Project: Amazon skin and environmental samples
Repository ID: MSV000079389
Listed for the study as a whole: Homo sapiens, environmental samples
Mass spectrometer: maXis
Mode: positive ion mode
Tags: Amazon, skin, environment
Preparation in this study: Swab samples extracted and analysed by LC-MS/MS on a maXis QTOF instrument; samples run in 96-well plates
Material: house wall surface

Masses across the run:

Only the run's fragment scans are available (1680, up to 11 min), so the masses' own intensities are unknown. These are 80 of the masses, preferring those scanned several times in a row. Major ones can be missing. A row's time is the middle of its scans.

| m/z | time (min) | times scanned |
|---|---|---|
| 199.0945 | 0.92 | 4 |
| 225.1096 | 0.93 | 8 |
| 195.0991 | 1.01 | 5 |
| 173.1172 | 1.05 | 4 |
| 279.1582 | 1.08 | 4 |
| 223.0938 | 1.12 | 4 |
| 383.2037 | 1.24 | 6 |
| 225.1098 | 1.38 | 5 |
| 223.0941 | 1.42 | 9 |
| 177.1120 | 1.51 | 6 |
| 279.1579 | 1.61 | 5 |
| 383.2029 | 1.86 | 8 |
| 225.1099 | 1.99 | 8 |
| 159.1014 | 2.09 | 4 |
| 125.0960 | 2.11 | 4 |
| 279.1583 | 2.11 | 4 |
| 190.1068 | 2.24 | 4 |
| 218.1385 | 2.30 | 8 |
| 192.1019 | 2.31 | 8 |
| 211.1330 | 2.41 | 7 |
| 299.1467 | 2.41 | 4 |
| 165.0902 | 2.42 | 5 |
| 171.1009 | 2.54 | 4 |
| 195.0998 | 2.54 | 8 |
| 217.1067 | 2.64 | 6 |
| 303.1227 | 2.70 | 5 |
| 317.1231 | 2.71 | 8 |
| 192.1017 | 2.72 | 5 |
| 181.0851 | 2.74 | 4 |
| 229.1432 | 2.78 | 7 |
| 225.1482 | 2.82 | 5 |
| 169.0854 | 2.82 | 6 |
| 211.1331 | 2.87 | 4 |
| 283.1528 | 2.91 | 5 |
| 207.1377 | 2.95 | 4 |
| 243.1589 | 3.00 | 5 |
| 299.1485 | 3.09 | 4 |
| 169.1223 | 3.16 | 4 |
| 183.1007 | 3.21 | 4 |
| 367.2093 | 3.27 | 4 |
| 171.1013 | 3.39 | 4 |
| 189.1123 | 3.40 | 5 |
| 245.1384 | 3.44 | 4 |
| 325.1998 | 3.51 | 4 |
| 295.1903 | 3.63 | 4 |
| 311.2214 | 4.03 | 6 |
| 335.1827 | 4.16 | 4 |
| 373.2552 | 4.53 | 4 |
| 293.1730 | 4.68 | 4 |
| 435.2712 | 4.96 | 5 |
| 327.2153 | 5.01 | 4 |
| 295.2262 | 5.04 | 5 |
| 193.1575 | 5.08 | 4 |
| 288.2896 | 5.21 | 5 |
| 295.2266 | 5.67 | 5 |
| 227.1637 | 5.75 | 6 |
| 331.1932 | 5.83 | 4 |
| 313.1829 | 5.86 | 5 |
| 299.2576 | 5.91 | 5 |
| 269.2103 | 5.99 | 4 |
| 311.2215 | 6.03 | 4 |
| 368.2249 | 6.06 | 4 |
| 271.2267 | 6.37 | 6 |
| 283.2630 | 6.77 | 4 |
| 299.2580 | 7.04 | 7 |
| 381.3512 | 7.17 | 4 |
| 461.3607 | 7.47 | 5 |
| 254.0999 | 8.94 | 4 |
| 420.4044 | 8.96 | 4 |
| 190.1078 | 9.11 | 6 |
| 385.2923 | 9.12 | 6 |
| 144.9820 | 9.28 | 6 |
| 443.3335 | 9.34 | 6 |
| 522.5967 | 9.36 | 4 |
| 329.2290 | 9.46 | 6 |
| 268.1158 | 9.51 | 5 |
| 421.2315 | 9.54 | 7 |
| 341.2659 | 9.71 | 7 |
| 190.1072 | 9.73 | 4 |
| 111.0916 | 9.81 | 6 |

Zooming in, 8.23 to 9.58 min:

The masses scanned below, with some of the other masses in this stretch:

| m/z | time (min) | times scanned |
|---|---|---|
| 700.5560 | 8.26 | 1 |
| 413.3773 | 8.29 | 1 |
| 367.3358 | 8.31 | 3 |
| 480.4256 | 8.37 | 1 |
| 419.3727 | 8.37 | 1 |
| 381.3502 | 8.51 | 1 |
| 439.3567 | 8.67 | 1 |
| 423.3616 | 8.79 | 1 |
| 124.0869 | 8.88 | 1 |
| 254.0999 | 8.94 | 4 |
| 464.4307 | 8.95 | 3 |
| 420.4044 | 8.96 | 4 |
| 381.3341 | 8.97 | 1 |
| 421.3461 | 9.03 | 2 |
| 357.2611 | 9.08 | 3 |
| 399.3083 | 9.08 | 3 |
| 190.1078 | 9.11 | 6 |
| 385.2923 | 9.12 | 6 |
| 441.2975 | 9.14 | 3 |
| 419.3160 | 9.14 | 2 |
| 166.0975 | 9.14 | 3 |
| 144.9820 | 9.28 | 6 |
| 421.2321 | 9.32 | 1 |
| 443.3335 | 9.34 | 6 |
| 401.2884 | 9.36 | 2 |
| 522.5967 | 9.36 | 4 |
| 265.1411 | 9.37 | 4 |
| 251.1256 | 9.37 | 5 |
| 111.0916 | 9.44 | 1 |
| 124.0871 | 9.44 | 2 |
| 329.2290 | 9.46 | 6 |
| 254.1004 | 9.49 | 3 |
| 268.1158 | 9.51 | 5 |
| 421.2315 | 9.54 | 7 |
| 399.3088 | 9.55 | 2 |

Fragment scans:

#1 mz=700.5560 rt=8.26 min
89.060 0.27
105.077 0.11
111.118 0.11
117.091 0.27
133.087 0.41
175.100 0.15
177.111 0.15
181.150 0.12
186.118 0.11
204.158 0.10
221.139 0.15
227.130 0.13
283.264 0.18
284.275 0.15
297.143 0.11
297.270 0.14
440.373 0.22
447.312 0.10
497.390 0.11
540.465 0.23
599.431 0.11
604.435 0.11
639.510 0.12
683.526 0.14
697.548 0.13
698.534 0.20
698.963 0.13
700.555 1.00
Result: Best ion formula, uncertain: C36H78NO11+.

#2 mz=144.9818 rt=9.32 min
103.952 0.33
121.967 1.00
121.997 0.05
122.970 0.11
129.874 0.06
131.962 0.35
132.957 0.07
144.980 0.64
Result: Probably not a sample metabolite as such: iron adduct ion, FeC3H7NO2+.

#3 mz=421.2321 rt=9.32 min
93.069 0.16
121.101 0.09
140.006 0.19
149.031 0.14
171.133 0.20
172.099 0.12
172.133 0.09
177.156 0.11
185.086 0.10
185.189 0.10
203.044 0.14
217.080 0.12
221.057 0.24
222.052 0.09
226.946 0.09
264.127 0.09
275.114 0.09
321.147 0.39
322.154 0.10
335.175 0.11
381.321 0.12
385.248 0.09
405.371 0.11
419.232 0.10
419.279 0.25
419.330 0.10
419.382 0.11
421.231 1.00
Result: Best ion formula, uncertain: C18H39NaO7P+.

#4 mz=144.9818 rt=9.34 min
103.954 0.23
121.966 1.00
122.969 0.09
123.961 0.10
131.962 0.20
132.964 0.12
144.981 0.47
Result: Likely inorganic or metal-containing ion.

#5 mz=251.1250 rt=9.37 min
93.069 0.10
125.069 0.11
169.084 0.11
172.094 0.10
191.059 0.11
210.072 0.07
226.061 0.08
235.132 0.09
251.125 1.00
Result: Best ion formula, uncertain: C12H20NaO4+. A better scan would help confirm this.

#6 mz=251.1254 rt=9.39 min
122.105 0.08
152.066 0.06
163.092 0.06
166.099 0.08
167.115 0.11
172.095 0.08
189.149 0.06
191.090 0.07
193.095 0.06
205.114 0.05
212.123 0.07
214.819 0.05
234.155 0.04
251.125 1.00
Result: Best ion formula, uncertain: C12H20NaO4+. A better scan would help confirm this.

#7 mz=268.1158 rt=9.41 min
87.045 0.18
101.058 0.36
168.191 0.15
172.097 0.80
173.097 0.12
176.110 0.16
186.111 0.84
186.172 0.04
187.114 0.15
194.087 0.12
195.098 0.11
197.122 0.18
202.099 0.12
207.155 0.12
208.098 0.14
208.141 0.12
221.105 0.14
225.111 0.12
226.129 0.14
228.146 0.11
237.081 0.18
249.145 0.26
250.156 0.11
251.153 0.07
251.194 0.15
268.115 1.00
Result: Best ion formula, uncertain: C11H19NNaO5+.

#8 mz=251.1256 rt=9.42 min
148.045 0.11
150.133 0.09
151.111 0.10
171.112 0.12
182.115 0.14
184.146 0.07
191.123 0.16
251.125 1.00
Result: Best ion formula, uncertain: C12H20NaO4+. A better scan would help confirm this.

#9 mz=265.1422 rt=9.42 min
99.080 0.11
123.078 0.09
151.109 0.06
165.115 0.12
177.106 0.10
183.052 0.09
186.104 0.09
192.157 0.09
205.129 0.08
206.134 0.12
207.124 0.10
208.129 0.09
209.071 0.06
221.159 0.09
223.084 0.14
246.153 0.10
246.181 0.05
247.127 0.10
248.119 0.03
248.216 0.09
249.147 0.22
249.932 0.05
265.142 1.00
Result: Best ion formula, uncertain: C15H21O4+. This spectrum alone may not be enough to confirm it.

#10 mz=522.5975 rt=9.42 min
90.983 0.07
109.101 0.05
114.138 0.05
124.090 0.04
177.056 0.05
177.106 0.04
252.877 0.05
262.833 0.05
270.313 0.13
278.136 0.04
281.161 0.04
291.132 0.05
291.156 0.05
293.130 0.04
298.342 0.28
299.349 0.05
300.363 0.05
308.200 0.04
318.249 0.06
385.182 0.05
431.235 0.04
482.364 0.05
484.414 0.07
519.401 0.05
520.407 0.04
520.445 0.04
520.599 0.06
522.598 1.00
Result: Best ion formula, uncertain: C36H76N+.

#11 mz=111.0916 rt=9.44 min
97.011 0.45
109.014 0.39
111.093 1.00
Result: Best ion formula, uncertain: C6H11N2+. A better scan would help confirm this.

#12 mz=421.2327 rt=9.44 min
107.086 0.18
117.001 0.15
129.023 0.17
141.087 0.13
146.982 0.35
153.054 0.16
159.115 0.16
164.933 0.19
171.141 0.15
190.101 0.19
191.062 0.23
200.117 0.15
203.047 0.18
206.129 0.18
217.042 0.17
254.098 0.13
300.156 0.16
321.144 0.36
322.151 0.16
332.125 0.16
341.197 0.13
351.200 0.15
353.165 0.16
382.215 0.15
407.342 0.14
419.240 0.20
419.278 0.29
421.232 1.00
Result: Best ion formula, uncertain: C18H39NaO7P+. A better scan would help confirm this.

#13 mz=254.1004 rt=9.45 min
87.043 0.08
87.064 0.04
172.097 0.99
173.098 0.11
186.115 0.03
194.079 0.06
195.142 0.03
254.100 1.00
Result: Tentatively 2-[acetyl(2-acetyloxyethyl)amino]ethyl acetate, CC(=O)OCCN(CCOC(C)=O)C(C)=O (C10H17NO5, [M+Na]+). A better scan would help confirm this.
Structure candidates for C10H17NO5 [M+Na]+, most likely first:
- 2-[acetyl(2-acetyloxyethyl)amino]ethyl acetate, CC(=O)OCCN(CCOC(C)=O)C(C)=O, p=51%
- other, p=49%
Peaks:
- m/z 87.043 C4H7O2+
- m/z 172.097 C8H14NO3+
- m/z 194.079 C8H13NNaO3+
- m/z 254.100 C10H17NNaO5+ precursor

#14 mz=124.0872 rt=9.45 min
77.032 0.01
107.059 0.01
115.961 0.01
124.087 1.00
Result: Composition C6H10N3+; not identified further. A better scan would help confirm this.

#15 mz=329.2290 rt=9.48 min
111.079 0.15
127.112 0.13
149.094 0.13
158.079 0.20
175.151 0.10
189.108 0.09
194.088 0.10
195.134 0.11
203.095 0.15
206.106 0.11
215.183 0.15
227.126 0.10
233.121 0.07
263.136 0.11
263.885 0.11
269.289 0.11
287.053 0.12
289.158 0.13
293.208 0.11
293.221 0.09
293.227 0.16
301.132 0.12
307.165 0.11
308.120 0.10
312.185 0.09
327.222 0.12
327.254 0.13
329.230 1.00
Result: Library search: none. No formula scored well. Mass differences fit 2 H2O to 293.208. By mass alone: 127.112 C8H15O+.

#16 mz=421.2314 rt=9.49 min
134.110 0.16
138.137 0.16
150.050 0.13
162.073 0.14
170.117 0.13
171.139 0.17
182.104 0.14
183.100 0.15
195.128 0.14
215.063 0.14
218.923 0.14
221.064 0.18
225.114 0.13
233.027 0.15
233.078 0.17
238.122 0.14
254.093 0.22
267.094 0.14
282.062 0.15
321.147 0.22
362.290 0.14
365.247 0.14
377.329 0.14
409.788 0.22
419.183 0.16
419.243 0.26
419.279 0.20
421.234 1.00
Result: Best ion formula, uncertain: C18H39NaO7P+. A better scan would help confirm this.

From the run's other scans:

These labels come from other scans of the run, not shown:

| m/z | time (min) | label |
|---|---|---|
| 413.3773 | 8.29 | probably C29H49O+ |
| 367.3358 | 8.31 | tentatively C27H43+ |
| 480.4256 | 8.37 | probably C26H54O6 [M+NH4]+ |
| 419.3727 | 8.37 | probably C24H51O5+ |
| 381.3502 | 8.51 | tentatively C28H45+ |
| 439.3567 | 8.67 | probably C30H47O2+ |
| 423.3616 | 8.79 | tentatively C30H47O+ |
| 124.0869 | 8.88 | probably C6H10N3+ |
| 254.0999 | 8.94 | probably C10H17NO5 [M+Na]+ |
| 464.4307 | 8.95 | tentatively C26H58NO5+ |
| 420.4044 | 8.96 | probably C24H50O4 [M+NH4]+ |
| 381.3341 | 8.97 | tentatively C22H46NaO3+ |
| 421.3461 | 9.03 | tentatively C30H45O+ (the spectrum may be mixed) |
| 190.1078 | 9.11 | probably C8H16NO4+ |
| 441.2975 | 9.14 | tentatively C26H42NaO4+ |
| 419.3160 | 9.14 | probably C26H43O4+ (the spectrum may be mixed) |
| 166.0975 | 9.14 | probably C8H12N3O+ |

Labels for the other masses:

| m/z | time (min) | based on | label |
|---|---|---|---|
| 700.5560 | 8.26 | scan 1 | tentatively C36H78NO11+ |
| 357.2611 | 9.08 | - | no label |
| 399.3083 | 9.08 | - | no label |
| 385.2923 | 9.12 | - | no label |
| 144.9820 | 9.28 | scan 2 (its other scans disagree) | probably an iron adduct ion |
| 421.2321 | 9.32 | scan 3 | tentatively C18H39NaO7P+ |
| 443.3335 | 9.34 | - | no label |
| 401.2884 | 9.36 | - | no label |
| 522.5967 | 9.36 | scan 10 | tentatively C36H76N+ |
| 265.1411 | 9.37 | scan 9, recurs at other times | tentatively C15H21O4+ (perhaps background, or a peak's tail) |
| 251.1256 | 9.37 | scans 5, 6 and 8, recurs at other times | tentatively C12H20NaO4+ (perhaps background, or a peak's tail) |
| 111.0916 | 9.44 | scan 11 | tentatively C6H11N2+ |
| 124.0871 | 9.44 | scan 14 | probably C6H10N3+ |
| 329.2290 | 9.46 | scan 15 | no label |
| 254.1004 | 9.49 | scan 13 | tentatively 2-[acetyl(2-acetyloxyethyl)amino]ethyl acetate, C10H17NO5 [M+Na]+, usually a lab contaminant |
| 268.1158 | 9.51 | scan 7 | tentatively C11H19NNaO5+ |
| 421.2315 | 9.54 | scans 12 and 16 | tentatively C18H39NaO7P+ |
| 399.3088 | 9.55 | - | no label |